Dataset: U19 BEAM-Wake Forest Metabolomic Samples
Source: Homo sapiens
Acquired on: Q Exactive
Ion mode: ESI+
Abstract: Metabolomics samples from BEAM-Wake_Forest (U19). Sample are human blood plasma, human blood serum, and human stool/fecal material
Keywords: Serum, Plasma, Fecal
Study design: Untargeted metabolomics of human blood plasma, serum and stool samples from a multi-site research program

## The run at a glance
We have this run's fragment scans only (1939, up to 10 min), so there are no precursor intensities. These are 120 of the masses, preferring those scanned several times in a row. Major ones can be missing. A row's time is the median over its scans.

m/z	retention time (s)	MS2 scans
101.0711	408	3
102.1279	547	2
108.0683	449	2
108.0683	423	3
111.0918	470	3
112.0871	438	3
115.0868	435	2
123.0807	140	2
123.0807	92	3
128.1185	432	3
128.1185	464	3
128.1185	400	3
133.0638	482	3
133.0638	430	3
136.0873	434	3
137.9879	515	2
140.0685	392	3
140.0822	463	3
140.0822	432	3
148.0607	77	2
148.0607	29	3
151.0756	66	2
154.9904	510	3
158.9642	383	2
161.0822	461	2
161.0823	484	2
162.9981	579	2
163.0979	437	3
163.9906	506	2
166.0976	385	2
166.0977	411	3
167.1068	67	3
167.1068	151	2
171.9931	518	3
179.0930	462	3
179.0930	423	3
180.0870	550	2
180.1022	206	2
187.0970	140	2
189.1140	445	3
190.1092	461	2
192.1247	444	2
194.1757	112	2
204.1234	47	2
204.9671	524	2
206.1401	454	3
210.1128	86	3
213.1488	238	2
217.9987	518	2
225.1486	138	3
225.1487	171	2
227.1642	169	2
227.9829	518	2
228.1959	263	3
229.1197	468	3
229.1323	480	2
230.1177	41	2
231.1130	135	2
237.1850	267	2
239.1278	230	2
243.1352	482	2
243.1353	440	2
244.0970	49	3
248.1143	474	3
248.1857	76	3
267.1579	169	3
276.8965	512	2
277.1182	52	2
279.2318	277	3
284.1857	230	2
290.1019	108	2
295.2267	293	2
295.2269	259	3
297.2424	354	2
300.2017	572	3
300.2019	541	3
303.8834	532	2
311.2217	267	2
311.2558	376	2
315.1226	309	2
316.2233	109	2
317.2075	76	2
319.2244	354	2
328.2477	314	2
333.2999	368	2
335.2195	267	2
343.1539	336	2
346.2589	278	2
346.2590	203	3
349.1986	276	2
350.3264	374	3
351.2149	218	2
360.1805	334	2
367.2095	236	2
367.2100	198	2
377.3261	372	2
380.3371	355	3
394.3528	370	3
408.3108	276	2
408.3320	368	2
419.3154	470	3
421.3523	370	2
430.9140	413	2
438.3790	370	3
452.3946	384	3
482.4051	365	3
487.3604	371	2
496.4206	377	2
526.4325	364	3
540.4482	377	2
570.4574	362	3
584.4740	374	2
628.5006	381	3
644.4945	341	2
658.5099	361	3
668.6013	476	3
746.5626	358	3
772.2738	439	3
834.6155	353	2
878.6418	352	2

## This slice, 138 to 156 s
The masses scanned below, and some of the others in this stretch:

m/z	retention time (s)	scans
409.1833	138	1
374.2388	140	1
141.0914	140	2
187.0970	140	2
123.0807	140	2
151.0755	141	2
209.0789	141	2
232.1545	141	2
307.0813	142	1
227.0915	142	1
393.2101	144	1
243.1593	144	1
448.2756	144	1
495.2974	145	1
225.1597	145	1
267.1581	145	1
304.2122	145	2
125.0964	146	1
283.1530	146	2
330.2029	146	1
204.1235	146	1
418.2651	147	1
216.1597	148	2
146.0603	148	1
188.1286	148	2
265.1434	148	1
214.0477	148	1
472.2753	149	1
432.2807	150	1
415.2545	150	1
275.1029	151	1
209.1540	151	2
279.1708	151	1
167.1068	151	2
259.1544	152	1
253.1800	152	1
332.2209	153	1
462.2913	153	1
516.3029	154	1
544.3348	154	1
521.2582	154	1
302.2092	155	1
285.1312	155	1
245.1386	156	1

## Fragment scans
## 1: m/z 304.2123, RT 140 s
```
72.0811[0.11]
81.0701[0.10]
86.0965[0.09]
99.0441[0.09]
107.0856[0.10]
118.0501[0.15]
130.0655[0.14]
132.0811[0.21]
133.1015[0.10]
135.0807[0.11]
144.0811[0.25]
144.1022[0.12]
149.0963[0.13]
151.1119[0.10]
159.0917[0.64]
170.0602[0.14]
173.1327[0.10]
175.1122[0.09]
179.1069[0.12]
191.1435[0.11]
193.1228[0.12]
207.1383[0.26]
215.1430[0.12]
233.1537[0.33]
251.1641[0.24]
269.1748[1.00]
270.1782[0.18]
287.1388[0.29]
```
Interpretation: Tentative composition C15H30NO5+. Estimated probability 0.90.
Fragment ions:
- 269.1748 C15H25O4+ (H2O + NH3 lost)
- 251.1641 C15H23O3+ (2 H2O + NH3 lost)
- 233.1537 C15H21O2+
- 215.1430 C15H19O+
- 207.1383 C13H19O2+
- 193.1228 C12H17O2+
- 191.1435 C13H19O+
- 175.1122 C12H15O+
- 173.1327 C13H17+
- 151.1119 C10H15O+
- 149.0963 C10H13O+
- 135.0807 C9H11O+
- 133.1015 C10H13+
- 107.0856 C8H11+
- 99.0441 C5H7O2+
- 81.0701 C6H9+

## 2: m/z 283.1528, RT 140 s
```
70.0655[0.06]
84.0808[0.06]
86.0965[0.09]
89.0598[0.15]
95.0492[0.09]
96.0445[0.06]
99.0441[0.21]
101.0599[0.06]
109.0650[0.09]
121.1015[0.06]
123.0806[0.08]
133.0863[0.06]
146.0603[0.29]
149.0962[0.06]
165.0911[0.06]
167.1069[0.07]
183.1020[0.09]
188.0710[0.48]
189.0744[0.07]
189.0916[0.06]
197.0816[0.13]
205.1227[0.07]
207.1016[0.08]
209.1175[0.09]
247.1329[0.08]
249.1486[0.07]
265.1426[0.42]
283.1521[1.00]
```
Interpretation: Mass differences fit H2O to 265.1426, 2 H2O to 247.1329. By mass alone: 167.1069 C10H15O2+, 149.0962 C10H13O+, 133.0863 C6H13O3+, 123.0806 C8H11O+, 121.1015 C9H13+, 109.0650 C7H9O+, 101.0599 C5H9O2+, 99.0441 C5H7O2+, 96.0445 C5H6NO+, 95.0492 C6H7O+, 89.0598 C4H9O2+, 86.0965 C5H12N+, 84.0808 C5H10N+, 70.0655 C4H8N+. Formula: undetermined. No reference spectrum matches.

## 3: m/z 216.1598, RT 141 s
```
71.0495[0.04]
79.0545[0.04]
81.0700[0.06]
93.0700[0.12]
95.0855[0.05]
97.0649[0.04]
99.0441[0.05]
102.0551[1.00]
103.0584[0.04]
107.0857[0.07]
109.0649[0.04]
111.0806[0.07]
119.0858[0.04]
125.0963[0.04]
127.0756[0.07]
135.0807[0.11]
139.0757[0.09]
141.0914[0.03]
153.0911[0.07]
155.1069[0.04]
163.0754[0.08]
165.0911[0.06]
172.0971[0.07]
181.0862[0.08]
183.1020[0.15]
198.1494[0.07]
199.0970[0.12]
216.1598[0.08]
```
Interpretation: Likely formula C11H21NO3 ([M+H]+, ion C11H22NO3+). Estimated probability 0.74.
Fragment ions:
- 216.1598 precursor
- 198.1494 C11H20NO2+ (H2O lost)
- 172.0971 C8H14NO3+ (C3H8 lost)
- 155.1069 C9H15O2+ (C2H7NO lost)
- 153.0911 C9H13O2+
- 139.0757 C8H11O2+
- 135.0807 C9H11O+
- 127.0756 C7H11O2+ (C4H11NO lost)
- 119.0858 C9H11+
- 111.0806 C7H11O+ (C4H11NO2 lost)
- 109.0649 C7H9O+
- 107.0857 C8H11+
- 102.0551 C4H8NO2+ (C7H14O lost)
- 99.0441 C5H7O2+ (C6H15NO lost)
- 95.0855 C7H11+ (C4H11NO3 lost)
- 93.0700 C7H9+
- 81.0700 C6H9+ (C5H13NO3 lost)

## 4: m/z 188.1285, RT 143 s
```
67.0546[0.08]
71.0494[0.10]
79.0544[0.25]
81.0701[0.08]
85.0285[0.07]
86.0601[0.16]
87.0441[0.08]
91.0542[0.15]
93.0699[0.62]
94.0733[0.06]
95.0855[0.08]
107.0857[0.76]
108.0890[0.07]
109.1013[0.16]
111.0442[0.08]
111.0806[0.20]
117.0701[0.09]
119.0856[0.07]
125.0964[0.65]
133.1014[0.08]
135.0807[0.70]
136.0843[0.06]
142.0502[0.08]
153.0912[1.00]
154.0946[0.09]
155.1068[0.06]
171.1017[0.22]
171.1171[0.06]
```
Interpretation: Likely formula C9H14O3 ([M+NH4]+, ion C9H18NO3+). Estimated probability 0.89.
Fragment ions:
- 171.1017 C9H15O3+ (NH3 lost)
- 153.0912 C9H13O2+ (H2O + NH3 lost)
- 135.0807 C9H11O+ (2 H2O + NH3 lost)
- 125.0964 C8H13O+ (CH5NO2 lost)
- 117.0701 C9H9+
- 111.0806 C7H11O+ (C2H7NO2 lost)
- 111.0442 C6H7O2+
- 109.1013 C8H13+ (CH5NO3 lost)
- 107.0857 C8H11+
- 95.0855 C7H11+ (C2H7NO3 lost)
- 93.0699 C7H9+
- 91.0542 C7H7+
- 87.0441 C4H7O2+ (C5H11NO lost)
- 85.0285 C4H5O2+ (C5H13NO lost)
- 81.0701 C6H9+ (C3H9NO3 lost)
- 79.0544 C6H7+
- 71.0494 C4H7O+ (C5H11NO2 lost)
- 67.0546 C5H7+ (C4H11NO3 lost)

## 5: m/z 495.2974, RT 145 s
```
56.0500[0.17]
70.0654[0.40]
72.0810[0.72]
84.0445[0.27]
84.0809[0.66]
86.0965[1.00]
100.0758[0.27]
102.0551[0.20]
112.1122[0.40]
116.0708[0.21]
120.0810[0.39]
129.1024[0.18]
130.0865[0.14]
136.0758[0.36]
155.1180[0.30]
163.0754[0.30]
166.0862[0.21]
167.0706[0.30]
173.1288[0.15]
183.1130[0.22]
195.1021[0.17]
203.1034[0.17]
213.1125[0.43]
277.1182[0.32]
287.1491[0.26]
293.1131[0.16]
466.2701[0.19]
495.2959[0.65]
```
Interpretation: Likely formula C28H38N4O4 ([M+H]+, ion C28H39N4O4+). Estimated probability 0.75.
Fragment ions:
- 495.2959 precursor
- 466.2701 C27H36N3O4+ (CH3N lost)
- 277.1182 C14H17N2O4+
- 213.1125 C11H17O4+
- 203.1034 C8H15N2O4+
- 195.1021 C11H15O3+
- 183.1130 C9H15N2O2+
- 173.1288 C8H17N2O2+
- 167.0706 C9H11O3+
- 166.0862 C9H12NO2+
- 163.0754 C10H11O2+
- 155.1180 C8H15N2O+
- 136.0758 C8H10NO+
- 130.0865 C6H12NO2+
- 129.1024 C6H13N2O+
- 120.0810 C8H10N+
- 116.0708 C5H10NO2+
- 112.1122 C7H14N+
- 102.0551 C4H8NO2+
- 100.0758 C5H10NO+
- 86.0965 C5H12N+
- 84.0809 C5H10N+
- 84.0445 C4H6NO+
- 72.0810 C4H10N+
- 70.0654 C4H8N+
- 56.0500 C3H6N+
Candidates for C28H38N4O4 [M+H]+, with the chance of each:
- O=C1CC2NCCCNCCCCN(CCCN1)C(=O)CCc1ccc(O)c(c1)Oc1ccc2cc1 (in silico) 17%
- something else 83%

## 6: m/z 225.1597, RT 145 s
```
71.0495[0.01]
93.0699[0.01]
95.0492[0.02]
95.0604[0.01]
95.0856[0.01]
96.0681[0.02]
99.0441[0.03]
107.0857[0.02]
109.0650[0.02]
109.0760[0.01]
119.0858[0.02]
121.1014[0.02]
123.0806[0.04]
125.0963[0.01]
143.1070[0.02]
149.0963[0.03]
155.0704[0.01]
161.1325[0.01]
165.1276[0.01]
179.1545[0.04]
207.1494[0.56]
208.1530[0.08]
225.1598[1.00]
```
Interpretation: Likely formula C12H20N2O2 ([M+H]+, ion C12H21N2O2+). Estimated probability 0.92.
Fragment ions:
- 225.1598 precursor
- 207.1494 C12H19N2O+ (H2O lost)
- 179.1545 C11H19N2+ (CH2O2 lost)
- 149.0963 C10H13O+ (C2H8N2O lost)
- 123.0806 C8H11O+ (C4H10N2O lost)
- 121.1014 C9H13+ (C3H8N2O2 lost)
- 99.0441 C5H7O2+ (C7H14N2 lost)
- 95.0492 C6H7O+ (C6H14N2O lost)
Candidates for C12H20N2O2 [M+H]+, with the chance of each:
- 8-(1-methylimidazol-2-yl)octanoic acid, Cn1ccnc1CCCCCCCC(=O)O 15%
- something else 85%

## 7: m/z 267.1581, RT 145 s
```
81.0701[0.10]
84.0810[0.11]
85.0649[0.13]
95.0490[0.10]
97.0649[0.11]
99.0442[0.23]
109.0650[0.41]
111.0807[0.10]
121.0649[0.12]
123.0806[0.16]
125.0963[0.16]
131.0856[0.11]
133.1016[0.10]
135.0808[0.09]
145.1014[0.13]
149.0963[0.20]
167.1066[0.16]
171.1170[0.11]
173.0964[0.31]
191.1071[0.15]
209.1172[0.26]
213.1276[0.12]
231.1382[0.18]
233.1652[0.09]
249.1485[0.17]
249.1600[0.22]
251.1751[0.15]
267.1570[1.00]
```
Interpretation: Mass differences fit H2O to 249.1485, 2 H2O to 231.1382, 3 H2O to 213.1276. By mass alone: 149.0963 C10H13O+, 145.1014 C11H13+, 135.0808 C9H11O+, 133.1016 C10H13+, 131.0856 C10H11+, 125.0963 C8H13O+, 123.0806 C8H11O+, 121.0649 C8H9O+, 111.0807 C7H11O+, 109.0650 C7H9O+, 99.0442 C5H7O2+, 97.0649 C6H9O+, 95.0490 C6H7O+, 85.0649 C5H9O+, 84.0810 C5H10N+, 81.0701 C6H9+. Formula: undetermined. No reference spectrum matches.

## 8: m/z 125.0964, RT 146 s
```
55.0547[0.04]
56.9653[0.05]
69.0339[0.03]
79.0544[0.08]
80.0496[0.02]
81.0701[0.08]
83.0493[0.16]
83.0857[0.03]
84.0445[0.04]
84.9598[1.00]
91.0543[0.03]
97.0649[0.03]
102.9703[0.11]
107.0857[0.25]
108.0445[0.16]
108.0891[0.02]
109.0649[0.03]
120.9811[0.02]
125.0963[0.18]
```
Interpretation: Likely formula C8H12O ([M+H]+, ion C8H13O+). Much of the strong signal is not assigned to this ion.

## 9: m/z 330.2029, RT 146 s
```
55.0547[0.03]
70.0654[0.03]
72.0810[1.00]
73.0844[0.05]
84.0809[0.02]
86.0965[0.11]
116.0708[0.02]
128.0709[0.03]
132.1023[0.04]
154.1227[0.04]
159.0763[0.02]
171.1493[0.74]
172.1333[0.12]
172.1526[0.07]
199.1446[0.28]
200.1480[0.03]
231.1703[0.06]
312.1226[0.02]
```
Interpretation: By mass alone: 172.1333 C9H18NO2+, 171.1493 C9H19N2O+, 86.0965 C5H12N+, 72.0810 C4H10N+. Tentative formulas, best first: C15H28N3O5+ 0.11. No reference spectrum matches.

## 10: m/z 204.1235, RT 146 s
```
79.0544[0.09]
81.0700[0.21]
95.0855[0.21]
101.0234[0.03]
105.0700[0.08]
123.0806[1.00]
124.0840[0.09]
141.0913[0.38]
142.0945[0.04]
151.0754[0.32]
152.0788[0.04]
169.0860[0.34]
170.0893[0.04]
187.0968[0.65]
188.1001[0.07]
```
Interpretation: Likely formula C9H14O4 ([M+NH4]+, ion C9H18NO4+). Estimated probability 0.98.
Fragment ions:
- 187.0968 C9H15O4+ (NH3 lost)
- 169.0860 C9H13O3+ (H2O + NH3 lost)
- 151.0754 C9H11O2+ (2 H2O + NH3 lost)
- 141.0913 C8H13O2+ (CH5NO2 lost)
- 123.0806 C8H11O+
- 105.0700 C8H9+
- 95.0855 C7H11+ (C2H7NO4 lost)
- 81.0700 C6H9+ (C3H9NO4 lost)
- 79.0544 C6H7+

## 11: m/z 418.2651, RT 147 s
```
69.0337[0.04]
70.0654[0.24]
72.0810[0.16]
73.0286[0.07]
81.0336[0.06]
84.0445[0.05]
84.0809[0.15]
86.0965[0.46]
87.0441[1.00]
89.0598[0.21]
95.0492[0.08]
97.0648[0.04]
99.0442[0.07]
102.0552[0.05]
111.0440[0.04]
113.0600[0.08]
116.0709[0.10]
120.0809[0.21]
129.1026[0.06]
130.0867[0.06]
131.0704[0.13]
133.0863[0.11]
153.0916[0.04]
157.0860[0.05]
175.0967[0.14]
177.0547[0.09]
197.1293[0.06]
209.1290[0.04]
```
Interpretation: Tentative composition C17H40NO10+. Estimated probability 0.59.
Fragment ions:
- 177.0547 C10H9O3+
- 175.0967 C8H15O4+
- 157.0860 C8H13O3+
- 153.0916 C9H13O2+
- 133.0863 C6H13O3+
- 131.0704 C6H11O3+
- 113.0600 C6H9O2+
- 111.0440 C6H7O2+
- 99.0442 C5H7O2+
- 97.0648 C6H9O+
- 95.0492 C6H7O+
- 89.0598 C4H9O2+
- 87.0441 C4H7O2+
- 81.0336 C5H5O+
- 73.0286 C3H5O2+
- 69.0337 C4H5O+

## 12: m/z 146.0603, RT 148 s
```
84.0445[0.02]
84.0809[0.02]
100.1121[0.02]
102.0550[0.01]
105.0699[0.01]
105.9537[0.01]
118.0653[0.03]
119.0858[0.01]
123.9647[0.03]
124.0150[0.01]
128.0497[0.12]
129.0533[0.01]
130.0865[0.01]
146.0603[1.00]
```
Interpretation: Ion formula C9H8NO+; adduct and structure open. Estimated probability 1.00.
Fragment ions:
- 146.0603 precursor
- 128.0497 C9H6N+ (H2O lost)
- 118.0653 C8H8N+ (CO lost)

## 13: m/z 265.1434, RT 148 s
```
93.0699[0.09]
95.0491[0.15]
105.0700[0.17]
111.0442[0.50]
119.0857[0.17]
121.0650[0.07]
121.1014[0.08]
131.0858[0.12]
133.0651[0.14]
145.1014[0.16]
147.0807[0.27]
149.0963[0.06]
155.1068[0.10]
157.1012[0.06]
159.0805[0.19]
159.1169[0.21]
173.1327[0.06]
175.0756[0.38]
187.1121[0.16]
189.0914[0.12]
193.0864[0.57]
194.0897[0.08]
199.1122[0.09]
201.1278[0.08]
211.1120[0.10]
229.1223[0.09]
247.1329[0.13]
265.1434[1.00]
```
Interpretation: Ion formula C15H21O4+; adduct and structure open. Possibly formed in the source. Estimated probability 1.00.
Fragment ions:
- 265.1434 precursor
- 247.1329 C15H19O3+ (H2O lost)
- 229.1223 C15H17O2+ (2 H2O lost)
- 211.1120 C15H15O+ (3 H2O lost)
- 201.1278 C14H17O+ (CH2O2 + H2O lost)
- 199.1122 C14H15O+
- 193.0864 C11H13O3+ (C4H8O lost)
- 189.0914 C12H13O2+ (C3H8O2 lost)
- 187.1121 C13H15O+ (C2H6O3 lost)
- 175.0756 C11H11O2+ (C4H10O2 lost)
- 173.1327 C13H17+ (C2H4O4 lost)
- 159.1169 C12H15+ (C3H6O4 lost)
- 159.0805 C11H11O+ (C4H10O3 lost)
- 157.1012 C12H13+ (C3H8O4 lost)
- 155.1068 C9H15O2+ (C6H6O2 lost)
- 149.0963 C10H13O+ (C5H8O3 lost)
- 147.0807 C10H11O+ (C5H10O3 lost)
- 145.1014 C11H13+ (C4H8O4 lost)
- 133.0651 C9H9O+ (C6H12O3 lost)
- 131.0858 C10H11+ (C5H10O4 lost)
- 121.1014 C9H13+ (C6H8O4 lost)
- 121.0650 C8H9O+ (C7H12O3 lost)
- 119.0857 C9H11+ (C6H10O4 lost)
- 111.0442 C6H7O2+ (C9H14O2 lost)
- 105.0700 C8H9+ (C7H12O4 lost)
- 95.0491 C6H7O+ (C9H14O3 lost)
- 93.0699 C7H9+ (C8H12O4 lost)

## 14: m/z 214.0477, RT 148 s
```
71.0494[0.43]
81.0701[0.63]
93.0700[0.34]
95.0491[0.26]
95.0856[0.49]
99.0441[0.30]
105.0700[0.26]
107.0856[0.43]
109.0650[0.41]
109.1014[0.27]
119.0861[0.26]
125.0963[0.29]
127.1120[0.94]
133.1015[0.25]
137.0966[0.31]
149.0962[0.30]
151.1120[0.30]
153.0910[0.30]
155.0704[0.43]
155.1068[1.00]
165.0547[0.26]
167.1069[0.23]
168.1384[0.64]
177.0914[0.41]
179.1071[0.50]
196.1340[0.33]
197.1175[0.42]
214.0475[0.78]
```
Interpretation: Ion formula C10H9NNaO3+; adduct and structure open. Another ion of the same compound would help confirm this. Much of the strong signal is not assigned to this ion.

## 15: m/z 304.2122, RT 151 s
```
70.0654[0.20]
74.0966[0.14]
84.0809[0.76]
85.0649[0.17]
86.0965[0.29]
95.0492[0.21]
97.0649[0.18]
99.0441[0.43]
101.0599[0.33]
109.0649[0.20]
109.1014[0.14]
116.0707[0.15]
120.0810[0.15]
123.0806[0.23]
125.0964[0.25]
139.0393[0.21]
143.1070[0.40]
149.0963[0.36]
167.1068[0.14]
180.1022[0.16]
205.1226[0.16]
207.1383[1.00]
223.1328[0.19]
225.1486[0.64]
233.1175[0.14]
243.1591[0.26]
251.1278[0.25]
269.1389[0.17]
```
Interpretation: Tentative composition C15H30NO5+. Estimated probability 0.59.
Fragment ions:
- 243.1591 C13H23O4+ (C2H7NO lost)
- 225.1486 C13H21O3+
- 223.1328 C13H19O3+
- 207.1383 C13H19O2+
- 205.1226 C13H17O2+
- 167.1068 C10H15O2+
- 149.0963 C10H13O+
- 143.1070 C8H15O2+ (C7H15NO3 lost)
- 139.0393 C7H7O3+
- 125.0964 C8H13O+ (C7H17NO4 lost)
- 123.0806 C8H11O+
- 109.1014 C8H13+ (C7H17NO5 lost)
- 109.0649 C7H9O+
- 101.0599 C5H9O2+
- 99.0441 C5H7O2+
- 97.0649 C6H9O+
- 95.0492 C6H7O+
- 85.0649 C5H9O+

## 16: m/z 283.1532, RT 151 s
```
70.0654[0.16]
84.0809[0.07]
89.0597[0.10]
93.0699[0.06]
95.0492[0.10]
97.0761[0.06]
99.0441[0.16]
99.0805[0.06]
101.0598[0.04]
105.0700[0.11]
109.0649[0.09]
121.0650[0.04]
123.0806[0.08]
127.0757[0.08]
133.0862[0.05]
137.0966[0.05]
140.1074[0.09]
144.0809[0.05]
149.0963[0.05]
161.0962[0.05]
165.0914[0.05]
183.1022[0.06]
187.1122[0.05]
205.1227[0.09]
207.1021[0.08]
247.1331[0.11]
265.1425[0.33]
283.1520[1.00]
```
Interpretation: Mass differences fit H2O to 265.1425, 2 H2O to 247.1331, C6H10O4 to 137.0966. By mass alone: 165.0914 C10H13O2+, 149.0963 C10H13O+, 144.0809 C10H10N+, 140.1074 C8H14NO+, 137.0966 C9H13O+, 133.0862 C6H13O3+, 127.0757 C7H11O2+, 123.0806 C8H11O+, 121.0650 C8H9O+, 109.0649 C7H9O+, 105.0700 C8H9+, 101.0598 C5H9O2+, 99.0805 C6H11O+, 99.0441 C5H7O2+, 97.0761 C5H9N2+, 95.0492 C6H7O+, 93.0699 C7H9+, 89.0597 C4H9O2+, 84.0809 C5H10N+, 70.0654 C4H8N+. Formula: undetermined. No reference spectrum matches.

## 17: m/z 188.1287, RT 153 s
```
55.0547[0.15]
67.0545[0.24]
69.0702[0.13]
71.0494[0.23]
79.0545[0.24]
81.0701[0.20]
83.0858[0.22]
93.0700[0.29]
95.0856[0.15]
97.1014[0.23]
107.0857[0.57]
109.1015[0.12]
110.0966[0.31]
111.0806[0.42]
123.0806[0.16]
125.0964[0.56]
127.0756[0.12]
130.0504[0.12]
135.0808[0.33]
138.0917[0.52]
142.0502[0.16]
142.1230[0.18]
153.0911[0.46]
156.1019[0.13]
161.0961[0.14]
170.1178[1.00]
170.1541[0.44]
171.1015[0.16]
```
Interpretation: Ion formula C9H18NO3+; adduct and structure open. This scan alone may not settle the call. Estimated probability 0.91.
Fragment ions:
- 171.1015 C9H15O3+ (NH3 lost)
- 170.1178 C9H16NO2+ (H2O lost)
- 156.1019 C8H14NO2+ (CH4O lost)
- 153.0911 C9H13O2+ (H2O + NH3 lost)
- 135.0808 C9H11O+ (2 H2O + NH3 lost)
- 127.0756 C7H11O2+ (C2H7NO lost)
- 125.0964 C8H13O+ (CH5NO2 lost)
- 123.0806 C8H11O+
- 111.0806 C7H11O+ (C2H7NO2 lost)
- 109.1015 C8H13+ (CH5NO3 lost)
- 107.0857 C8H11+
- 97.1014 C7H13+ (C2H5NO3 lost)
- 95.0856 C7H11+ (C2H7NO3 lost)
- 93.0700 C7H9+
- 83.0858 C6H11+ (C3H7NO3 lost)
- 81.0701 C6H9+ (C3H9NO3 lost)
- 79.0545 C6H7+
- 71.0494 C4H7O+ (C5H11NO2 lost)
- 69.0702 C5H9+ (C4H9NO3 lost)
- 67.0545 C5H7+ (C4H11NO3 lost)
- 55.0547 C4H7+ (C5H11NO3 lost)

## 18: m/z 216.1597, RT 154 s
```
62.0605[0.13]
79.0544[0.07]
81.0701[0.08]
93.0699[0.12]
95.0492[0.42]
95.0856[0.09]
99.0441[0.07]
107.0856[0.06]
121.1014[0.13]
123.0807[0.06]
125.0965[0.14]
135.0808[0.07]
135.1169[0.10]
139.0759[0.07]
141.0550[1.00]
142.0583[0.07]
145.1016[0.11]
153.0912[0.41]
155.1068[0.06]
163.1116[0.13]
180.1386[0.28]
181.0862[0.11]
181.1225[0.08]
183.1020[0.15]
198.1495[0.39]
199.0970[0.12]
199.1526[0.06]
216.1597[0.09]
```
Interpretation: Likely formula C11H21NO3 ([M+H]+, ion C11H22NO3+). Estimated probability 0.81.
Fragment ions:
- 216.1597 precursor
- 198.1495 C11H20NO2+ (H2O lost)
- 181.1225 C11H17O2+ (H2O + NH3 lost)
- 180.1386 C11H18NO+ (2 H2O lost)
- 163.1116 C11H15O+ (2 H2O + NH3 lost)
- 155.1068 C9H15O2+ (C2H7NO lost)
- 153.0912 C9H13O2+
- 145.1016 C11H13+
- 139.0759 C8H11O2+
- 135.1169 C10H15+
- 135.0808 C9H11O+
- 125.0965 C8H13O+ (C3H9NO2 lost)
- 123.0807 C8H11O+
- 121.1014 C9H13+
- 107.0856 C8H11+
- 99.0441 C5H7O2+ (C6H15NO lost)
- 95.0856 C7H11+ (C4H11NO3 lost)
- 95.0492 C6H7O+
- 93.0699 C7H9+
- 81.0701 C6H9+ (C5H13NO3 lost)
- 79.0544 C6H7+
- 62.0605 C2H8NO+ (C9H14O2 lost)

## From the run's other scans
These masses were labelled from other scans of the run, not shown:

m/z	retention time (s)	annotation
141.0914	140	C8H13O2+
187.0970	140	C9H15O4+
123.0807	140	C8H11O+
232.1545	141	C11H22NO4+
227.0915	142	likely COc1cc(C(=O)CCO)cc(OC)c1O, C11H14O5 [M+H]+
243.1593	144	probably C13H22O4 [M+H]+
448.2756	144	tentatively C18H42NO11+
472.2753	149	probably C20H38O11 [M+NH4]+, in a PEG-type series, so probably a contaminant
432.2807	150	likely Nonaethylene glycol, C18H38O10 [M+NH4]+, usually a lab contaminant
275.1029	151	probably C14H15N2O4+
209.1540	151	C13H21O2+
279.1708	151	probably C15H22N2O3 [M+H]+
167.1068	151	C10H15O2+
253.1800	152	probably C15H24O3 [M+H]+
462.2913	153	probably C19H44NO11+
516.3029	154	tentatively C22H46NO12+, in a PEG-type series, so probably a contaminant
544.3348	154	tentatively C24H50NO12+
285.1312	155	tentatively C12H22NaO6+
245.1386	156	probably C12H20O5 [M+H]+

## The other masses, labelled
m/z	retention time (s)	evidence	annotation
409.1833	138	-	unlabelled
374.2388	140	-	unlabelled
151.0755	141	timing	probably [M+H-2H2O]+ of the molecule that gives 204.1235 (C9H14O4)
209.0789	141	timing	probably [M+Na]+ of the molecule that gives 204.1235 (C9H14O4)
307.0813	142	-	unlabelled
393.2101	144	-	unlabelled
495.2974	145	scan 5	probably C28H38N4O4 [M+H]+
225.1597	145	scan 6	probably C12H20N2O2 [M+H]+
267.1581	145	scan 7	unlabelled
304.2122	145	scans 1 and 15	tentatively C15H30NO5+
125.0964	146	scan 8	probably C8H12O [M+H]+ (the spectrum may be mixed)
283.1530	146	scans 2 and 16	unlabelled
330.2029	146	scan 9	unlabelled
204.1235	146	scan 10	probably C9H14O4 [M+NH4]+
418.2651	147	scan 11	tentatively C17H40NO10+
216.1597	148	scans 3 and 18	probably C11H21NO3 [M+H]+
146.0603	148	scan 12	C9H8NO+
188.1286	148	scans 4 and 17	probably C9H14O3 [M+NH4]+
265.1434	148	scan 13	C15H21O4+
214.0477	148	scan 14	probably C10H9NNaO3+ (the spectrum may be mixed)
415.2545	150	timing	probably [M+H]+ of the molecule that gives 432.2807 (likely Nonaethylene glycol), usually a lab contaminant
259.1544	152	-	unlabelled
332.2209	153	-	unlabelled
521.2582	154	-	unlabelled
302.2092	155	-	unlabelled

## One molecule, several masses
- At 146 s, 3 masses probably come from one molecule, C9H14O4: 204.1235 [M+NH4]+, 209.0789 [M+Na]+ and 151.0755 [M+H-2H2O]+.
- At 150 s, 2 masses probably come from one molecule, likely Nonaethylene glycol (C18H38O10), usually a lab contaminant: 432.2807 [M+NH4]+ and 415.2545 [M+H]+.